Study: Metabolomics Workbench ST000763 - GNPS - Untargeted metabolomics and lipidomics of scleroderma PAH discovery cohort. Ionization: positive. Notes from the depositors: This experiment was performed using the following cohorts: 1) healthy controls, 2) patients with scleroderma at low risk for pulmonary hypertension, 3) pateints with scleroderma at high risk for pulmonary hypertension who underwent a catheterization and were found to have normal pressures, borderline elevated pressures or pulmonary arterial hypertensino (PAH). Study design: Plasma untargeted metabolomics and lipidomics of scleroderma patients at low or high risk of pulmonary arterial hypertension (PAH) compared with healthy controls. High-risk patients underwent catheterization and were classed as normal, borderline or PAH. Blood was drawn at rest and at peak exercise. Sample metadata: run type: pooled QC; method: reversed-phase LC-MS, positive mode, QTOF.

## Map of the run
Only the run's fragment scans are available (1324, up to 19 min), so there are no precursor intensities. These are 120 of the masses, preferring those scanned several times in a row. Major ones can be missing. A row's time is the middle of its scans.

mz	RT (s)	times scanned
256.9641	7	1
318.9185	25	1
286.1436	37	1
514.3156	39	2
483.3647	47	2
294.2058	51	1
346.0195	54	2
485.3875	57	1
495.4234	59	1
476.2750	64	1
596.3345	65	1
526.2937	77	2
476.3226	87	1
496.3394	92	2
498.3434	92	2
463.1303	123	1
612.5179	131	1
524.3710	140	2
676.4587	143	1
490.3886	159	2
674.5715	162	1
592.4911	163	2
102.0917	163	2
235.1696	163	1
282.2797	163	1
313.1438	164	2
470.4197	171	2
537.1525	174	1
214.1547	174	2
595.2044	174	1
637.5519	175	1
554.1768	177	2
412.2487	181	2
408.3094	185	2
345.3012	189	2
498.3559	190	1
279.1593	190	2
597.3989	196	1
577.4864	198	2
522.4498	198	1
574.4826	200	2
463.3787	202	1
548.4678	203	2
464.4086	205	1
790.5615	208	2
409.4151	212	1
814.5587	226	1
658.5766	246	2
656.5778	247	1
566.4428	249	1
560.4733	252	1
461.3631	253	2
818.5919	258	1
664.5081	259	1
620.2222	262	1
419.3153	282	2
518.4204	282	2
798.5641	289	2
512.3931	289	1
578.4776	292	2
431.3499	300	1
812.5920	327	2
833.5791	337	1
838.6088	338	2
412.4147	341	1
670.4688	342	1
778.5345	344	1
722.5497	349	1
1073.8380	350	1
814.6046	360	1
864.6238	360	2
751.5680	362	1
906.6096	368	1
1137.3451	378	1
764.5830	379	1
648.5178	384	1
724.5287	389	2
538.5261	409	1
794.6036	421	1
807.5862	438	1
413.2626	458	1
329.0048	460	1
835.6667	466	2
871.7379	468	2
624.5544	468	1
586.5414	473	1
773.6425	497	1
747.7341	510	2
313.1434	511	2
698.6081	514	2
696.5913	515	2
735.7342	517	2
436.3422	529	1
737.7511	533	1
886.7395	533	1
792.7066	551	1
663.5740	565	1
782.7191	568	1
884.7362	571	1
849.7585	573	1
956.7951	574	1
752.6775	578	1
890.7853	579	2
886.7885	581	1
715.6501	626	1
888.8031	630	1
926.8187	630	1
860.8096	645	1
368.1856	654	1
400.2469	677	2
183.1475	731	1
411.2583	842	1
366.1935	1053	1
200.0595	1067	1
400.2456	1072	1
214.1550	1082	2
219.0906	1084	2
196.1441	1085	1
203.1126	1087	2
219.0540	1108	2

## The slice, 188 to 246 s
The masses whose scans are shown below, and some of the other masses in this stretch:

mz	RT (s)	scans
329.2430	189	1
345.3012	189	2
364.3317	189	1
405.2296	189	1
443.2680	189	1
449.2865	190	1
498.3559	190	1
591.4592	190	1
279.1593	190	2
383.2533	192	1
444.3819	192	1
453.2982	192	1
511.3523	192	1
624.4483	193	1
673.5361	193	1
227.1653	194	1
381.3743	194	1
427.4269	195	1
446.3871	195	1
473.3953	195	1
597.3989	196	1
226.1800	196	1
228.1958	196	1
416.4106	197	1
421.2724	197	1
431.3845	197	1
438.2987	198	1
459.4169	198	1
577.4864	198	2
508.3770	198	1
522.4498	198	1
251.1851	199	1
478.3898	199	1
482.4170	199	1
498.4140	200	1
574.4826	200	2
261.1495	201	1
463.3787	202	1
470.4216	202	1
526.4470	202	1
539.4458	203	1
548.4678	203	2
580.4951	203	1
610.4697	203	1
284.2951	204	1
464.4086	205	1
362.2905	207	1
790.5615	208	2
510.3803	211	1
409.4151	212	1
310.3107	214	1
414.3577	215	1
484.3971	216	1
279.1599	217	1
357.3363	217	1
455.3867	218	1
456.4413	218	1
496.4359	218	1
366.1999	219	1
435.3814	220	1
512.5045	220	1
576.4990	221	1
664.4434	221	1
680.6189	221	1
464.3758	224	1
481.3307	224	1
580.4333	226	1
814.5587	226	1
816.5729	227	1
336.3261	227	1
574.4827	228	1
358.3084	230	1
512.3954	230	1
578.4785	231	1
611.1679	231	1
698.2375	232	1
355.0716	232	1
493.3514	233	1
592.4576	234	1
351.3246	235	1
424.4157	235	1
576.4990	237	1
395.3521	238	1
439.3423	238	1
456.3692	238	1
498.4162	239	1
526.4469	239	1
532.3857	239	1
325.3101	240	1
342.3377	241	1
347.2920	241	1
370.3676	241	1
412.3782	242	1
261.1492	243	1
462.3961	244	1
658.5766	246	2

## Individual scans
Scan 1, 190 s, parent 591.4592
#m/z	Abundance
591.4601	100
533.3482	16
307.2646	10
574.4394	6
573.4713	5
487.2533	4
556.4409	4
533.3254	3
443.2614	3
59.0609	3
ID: Ion formula probably C31H63N2O8+. Another ion of the same compound would help confirm this.

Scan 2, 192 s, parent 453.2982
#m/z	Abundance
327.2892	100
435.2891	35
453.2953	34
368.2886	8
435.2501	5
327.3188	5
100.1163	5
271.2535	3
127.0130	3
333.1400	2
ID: C22H46O7P+; most likely C22H45O7P as [M+H]+. No structure assigned.
Chance of each structure for C22H45O7P [M+H]+:
  CCCCCCCCCCCCCCCCC(=O)OCC(O)COP(=O)(OC)OC (in silico), p=0.15
  not listed, p=0.85
Peaks:
  327.2892: C20H39O3+
  435.2891: C22H44O6P+
  453.2953: precursor

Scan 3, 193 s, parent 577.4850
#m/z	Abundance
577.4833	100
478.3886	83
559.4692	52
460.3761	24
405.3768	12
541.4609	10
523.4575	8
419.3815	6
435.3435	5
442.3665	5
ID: Ion formula probably C36H65O5+. This scan alone may not settle the call.

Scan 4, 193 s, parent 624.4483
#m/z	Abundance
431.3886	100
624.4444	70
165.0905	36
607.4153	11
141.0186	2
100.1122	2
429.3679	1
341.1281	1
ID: C35H62NO8+; most likely C35H58O8 as [M+NH4]+. No structure assigned.
Chance of each structure for C35H58O8 [M+NH4]+:
  Cc1c(C)c2c(c(C)c1OC1OC(C(=O)O)C(O)C(O)C1O)CCC(C)(CCCC(C)CCCC(C)CCCC(C)C)O2 (in silico), p=0.23
  not listed, p=0.77
Peaks:
  165.0905: C10H13O2+
  431.3886: C29H51O2+
  624.4444: precursor

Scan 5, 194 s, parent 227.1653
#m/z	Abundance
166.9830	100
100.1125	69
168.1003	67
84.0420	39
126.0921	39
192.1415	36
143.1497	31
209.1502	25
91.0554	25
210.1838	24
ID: Ion formula probably C13H23O3+. This scan alone may not settle the call.

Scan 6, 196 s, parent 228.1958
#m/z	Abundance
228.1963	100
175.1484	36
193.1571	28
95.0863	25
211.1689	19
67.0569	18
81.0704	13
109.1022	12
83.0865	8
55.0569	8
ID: Ion formula C13H26NO2+; adduct and structure open. Class: Fatty Acyls.
Peaks:
  81.0704: C6H9+
  83.0865: C6H11+
  95.0863: C7H11+
  109.1022: C8H13+
  175.1484: C13H19+
  211.1689: C13H23O2+
  228.1963: precursor

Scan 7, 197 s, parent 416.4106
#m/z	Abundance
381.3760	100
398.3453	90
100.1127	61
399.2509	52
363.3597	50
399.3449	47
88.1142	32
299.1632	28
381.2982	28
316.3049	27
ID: Ion formula probably C25H54NO3+.

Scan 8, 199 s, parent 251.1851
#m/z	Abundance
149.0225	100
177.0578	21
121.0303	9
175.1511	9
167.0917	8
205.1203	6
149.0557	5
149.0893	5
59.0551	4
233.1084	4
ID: Ion formula probably C12H27O5+. This spectrum alone may not be enough to confirm it. Some main peaks are unassigned, so the spectrum may be mixed.

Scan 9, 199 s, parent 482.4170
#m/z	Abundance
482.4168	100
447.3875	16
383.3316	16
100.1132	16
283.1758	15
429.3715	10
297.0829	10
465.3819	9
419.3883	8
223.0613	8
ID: Small ions: 100.1132 C6H14N+.

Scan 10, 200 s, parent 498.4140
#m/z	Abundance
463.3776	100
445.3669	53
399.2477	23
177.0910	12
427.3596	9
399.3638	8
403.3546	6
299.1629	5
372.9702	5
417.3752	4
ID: C29H56NO5+; most likely C29H52O5 as [M+NH4]+. No structure assigned.
Peaks:
  177.0910: C11H13O2+
  399.3638: C28H47O+
  417.3752: C28H49O2+
  427.3596: C29H47O2+
  445.3669: C29H49O3+
  463.3776: C29H51O4+

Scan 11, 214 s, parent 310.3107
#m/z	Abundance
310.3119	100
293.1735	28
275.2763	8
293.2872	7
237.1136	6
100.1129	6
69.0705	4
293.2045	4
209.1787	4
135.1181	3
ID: Ion formula probably C20H40NO+.

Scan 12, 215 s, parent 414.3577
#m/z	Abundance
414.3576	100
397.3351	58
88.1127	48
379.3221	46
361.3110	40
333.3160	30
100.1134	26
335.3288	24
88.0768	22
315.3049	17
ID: Ion formula C24H48NO4+; adduct and structure open.
Peaks:
  315.3049: C23H39+
  333.3160: C23H41O+
  361.3110: C24H41O2+
  379.3221: C24H43O3+
  414.3576: precursor

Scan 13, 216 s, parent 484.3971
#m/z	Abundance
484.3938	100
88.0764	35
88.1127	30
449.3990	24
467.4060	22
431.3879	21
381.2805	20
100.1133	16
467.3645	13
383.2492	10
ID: Small ions: 88.1127 C5H14N+, 88.0764 C4H10NO+.

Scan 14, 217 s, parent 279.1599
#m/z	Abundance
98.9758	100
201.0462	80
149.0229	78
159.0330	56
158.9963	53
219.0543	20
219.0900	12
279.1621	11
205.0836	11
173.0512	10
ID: Reads as calcium adduct ion (CaC10H27N2O4+).

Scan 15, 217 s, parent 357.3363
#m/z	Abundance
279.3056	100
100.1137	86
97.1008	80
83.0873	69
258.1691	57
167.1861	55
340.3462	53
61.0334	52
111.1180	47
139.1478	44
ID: Ion formula probably C22H45O3+.

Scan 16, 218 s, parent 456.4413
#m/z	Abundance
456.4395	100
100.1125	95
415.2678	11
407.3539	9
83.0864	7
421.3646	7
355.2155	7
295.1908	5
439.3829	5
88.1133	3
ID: Ion formula probably C28H58NO3+. This scan alone may not settle the call.
Peaks:
  83.0864: C6H11+
  100.1125: C6H14N+
  456.4395: precursor

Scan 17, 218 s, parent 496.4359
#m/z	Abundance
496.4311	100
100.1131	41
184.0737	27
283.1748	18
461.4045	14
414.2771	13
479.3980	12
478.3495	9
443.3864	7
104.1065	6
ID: Small ions: 104.1065 C5H14NO+, 100.1131 C6H14N+.

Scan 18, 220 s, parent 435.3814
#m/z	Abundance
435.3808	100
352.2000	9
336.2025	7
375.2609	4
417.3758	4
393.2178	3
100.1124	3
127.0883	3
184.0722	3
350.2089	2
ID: Small ions: 100.1124 C6H14N+.

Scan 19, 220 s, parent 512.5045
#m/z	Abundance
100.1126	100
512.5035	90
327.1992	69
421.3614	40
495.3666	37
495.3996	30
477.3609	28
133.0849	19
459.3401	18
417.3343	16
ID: Ion formula probably C32H66NO3+.

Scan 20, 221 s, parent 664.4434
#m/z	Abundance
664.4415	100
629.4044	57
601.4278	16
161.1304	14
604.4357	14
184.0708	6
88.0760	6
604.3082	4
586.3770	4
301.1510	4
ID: Precursor loses H2O + NH3 to 629.4044. Small ions: 88.0760 C4H10NO+.

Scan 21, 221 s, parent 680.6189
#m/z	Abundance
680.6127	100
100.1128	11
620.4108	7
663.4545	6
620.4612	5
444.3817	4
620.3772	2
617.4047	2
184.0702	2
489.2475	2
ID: Small ions: 100.1128 C6H14N+.

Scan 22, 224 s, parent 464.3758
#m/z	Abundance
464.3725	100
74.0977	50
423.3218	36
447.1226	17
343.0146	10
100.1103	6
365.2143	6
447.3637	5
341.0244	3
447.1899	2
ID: Ion formula probably C28H50NO4+. This scan alone may not settle the call.

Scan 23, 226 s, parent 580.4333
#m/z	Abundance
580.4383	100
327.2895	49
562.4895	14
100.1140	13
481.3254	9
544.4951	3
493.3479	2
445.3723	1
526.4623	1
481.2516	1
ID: Ion formula probably C30H63NO7P+. This scan alone may not settle the call.
Peaks:
  327.2895: C20H39O3+
  580.4383: precursor

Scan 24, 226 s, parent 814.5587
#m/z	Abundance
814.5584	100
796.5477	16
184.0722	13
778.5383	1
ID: Ion formula probably C44H81NO10P+. Class: Glycerophospholipids.
Peaks:
  778.5383: C44H77NO8P+
  796.5477: C44H79NO9P+
  814.5584: precursor

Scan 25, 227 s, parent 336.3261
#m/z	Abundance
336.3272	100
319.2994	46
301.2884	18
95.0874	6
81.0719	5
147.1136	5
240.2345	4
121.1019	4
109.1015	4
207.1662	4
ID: Ion formula C22H42NO+; adduct and structure open. This scan alone may not settle the call.
Peaks:
  109.1015: C8H13+
  121.1019: C9H13+
  301.2884: C22H37+
  319.2994: C22H39O+
  336.3272: precursor

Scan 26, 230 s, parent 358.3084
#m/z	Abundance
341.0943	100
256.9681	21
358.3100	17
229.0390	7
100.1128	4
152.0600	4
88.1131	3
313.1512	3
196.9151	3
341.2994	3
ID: Ion formula C22H41NNaO+; adduct and structure open. Another ion of the same compound would help confirm this. Some main peaks are unassigned, so the spectrum may be mixed.

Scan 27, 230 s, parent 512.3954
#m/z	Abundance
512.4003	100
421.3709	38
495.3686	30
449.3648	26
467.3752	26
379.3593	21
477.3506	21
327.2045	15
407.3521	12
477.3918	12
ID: Precursor loses NH3 to 495.3686, CH3NO to 467.3752. Candidate ion formulas, none certain: C29H54NO6+, score 0.84. If C29H54NO6+: assigned product ions: 495.3686 C29H51O6+, 467.3752 C28H51O5+, 449.3648 C28H49O4+, 421.3709 C27H49O3+, 407.3521 C26H47O3+, 379.3593 C25H47O2+.

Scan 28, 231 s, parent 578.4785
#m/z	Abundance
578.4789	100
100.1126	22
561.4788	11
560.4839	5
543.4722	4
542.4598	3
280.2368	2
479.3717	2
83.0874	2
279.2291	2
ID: Ion formula probably C35H64NO5+.
Peaks:
  100.1126: C6H14N+
  479.3717: C29H51O5+
  542.4598: C35H60NO3+
  561.4788: C35H63NO4+•
  578.4789: precursor

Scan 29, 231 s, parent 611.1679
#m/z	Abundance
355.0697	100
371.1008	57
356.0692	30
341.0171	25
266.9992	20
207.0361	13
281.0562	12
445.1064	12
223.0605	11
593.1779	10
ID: Reads as siloxane background ion. This scan alone may not settle the call.

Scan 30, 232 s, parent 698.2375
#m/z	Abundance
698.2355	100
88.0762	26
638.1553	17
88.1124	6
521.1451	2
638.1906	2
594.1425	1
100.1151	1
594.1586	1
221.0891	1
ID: Small ions: 88.1124 C5H14N+, 88.0762 C4H10NO+. Candidate ion formulas, none certain: C42H36NO9+, score 0.12.

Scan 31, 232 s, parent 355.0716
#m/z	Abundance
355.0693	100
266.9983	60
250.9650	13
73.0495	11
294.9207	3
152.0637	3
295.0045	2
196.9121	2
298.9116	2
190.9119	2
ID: Reads as siloxane background ion.

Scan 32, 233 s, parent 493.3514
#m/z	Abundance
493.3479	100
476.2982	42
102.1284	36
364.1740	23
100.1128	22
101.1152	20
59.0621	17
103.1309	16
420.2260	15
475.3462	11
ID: Small ions: 102.1284 C6H16N+, 100.1128 C6H14N+.

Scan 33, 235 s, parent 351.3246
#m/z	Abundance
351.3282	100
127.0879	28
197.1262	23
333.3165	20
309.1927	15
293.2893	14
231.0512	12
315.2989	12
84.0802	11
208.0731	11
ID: Small ions: 84.0802 C5H10N+. Commonly read as 84.0802 (lysine or pipecolate immonium), though other structures fit.

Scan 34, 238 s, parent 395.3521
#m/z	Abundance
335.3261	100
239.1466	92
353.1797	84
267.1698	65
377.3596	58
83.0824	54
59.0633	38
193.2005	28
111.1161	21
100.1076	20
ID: Small ions: 111.1161 C8H15+.

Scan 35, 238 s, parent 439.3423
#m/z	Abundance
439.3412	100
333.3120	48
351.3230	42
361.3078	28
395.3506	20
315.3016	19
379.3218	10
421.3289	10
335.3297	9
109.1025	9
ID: Ion formula probably C26H47O5+. This scan alone may not settle the call.

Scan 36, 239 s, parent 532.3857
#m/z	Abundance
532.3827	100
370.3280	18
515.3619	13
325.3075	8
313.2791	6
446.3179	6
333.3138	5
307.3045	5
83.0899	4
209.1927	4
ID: No confident match or formula.

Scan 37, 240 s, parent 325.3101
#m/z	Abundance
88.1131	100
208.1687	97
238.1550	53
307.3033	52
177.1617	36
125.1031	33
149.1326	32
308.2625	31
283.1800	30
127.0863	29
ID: Small ions: 88.1131 C5H14N+.

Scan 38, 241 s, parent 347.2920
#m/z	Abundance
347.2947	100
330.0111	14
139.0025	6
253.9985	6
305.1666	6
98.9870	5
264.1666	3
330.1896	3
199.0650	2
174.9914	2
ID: Ion formula probably C21H40NaO2+. Another ion of the same compound would help confirm this.

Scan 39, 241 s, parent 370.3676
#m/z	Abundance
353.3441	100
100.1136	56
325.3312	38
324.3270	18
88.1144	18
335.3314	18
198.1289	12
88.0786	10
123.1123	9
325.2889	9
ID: Precursor loses H2O + NH3 to 335.3314, C2H6O to 324.3270.

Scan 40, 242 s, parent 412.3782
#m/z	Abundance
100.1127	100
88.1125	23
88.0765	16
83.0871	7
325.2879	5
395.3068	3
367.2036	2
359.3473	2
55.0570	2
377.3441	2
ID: Ion formula probably C25H50NO3+. Another ion of the same compound would help confirm this.
Peaks:
  88.0765: C4H10NO+
  88.1125: C5H14N+
  100.1127: C6H14N+

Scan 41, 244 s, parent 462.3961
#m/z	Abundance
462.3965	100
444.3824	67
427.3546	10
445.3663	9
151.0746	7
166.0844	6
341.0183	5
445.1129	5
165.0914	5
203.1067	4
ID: Ion formula probably C29H52NO3+.
Peaks:
  151.0746: C9H11O2+
  165.0914: C10H13O2+
  203.1067: C13H15O2+
  444.3824: C29H50NO2+
  445.3663: C29H49O3+
  462.3965: precursor

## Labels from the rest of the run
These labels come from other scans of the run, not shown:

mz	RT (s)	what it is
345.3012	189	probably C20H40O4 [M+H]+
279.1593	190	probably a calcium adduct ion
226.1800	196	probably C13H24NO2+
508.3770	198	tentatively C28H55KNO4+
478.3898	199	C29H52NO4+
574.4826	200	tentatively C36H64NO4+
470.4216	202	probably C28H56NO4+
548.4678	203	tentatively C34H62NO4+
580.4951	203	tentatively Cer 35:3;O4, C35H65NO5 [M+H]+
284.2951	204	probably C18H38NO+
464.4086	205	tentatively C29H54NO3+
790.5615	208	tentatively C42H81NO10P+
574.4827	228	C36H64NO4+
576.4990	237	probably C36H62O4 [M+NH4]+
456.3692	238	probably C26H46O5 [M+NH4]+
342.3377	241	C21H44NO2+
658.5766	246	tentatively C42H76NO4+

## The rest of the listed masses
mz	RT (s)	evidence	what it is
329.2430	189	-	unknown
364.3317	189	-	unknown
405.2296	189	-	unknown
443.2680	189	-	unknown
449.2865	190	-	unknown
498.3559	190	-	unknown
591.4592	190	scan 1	tentatively C31H63N2O8+
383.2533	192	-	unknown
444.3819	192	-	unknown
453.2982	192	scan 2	probably C22H45O7P [M+H]+
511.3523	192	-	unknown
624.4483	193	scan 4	probably C35H58O8 [M+NH4]+
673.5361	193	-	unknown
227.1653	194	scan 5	tentatively C13H23O3+
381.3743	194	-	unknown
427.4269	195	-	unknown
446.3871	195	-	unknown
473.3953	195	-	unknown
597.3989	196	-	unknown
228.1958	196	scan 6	C13H26NO2+
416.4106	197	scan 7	tentatively C25H54NO3+
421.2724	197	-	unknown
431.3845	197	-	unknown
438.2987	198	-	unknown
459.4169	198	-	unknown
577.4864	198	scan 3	tentatively C36H65O5+
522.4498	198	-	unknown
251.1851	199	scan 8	tentatively C12H27O5+ (the spectrum may be mixed)
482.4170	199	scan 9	unknown
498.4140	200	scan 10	probably C29H52O5 [M+NH4]+
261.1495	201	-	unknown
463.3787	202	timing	probably [M+H-H2O]+ of the molecule that gives 498.4140 (C29H52O5)
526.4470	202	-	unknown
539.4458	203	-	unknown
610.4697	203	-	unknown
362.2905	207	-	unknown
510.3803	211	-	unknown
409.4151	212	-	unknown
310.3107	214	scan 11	tentatively C20H40NO+
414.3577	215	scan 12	C24H48NO4+
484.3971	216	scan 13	unknown
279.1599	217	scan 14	probably a calcium adduct ion
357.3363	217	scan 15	tentatively C22H45O3+
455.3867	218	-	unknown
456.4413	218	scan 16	tentatively C28H58NO3+
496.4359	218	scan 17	unknown
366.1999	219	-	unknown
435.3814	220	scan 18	unknown
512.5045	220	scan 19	tentatively C32H66NO3+
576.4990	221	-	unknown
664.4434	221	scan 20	unknown
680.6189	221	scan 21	unknown
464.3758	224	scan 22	tentatively C28H50NO4+
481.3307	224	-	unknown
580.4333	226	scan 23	tentatively C30H63NO7P+
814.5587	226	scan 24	tentatively C44H81NO10P+
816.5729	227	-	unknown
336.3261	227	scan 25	probably C22H42NO+
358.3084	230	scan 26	probably C22H41NNaO+ (the spectrum may be mixed)
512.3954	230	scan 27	unknown
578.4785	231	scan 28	tentatively C35H64NO5+
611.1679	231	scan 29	probably a siloxane background ion
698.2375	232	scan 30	unknown
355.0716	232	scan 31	probably a siloxane background ion
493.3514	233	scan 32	unknown
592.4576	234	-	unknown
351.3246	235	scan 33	unknown
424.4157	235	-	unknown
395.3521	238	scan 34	unknown
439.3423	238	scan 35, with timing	probably [M+H]+ of the molecule that gives 456.3692 (C26H46O5)
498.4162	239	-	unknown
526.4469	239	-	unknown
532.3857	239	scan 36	unknown
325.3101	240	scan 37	unknown
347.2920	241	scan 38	tentatively C21H40NaO2+
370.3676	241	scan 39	unknown
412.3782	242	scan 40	tentatively C25H50NO3+
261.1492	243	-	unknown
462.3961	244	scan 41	tentatively C29H52NO3+

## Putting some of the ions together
- At 200 s, 2 masses probably come from one molecule, C29H52O5: 498.4140 [M+NH4]+ and 463.3787 [M+H-H2O]+.
- At 238 s, 2 masses probably come from one molecule, C26H46O5: 456.3692 [M+NH4]+ and 439.3423 [M+H]+.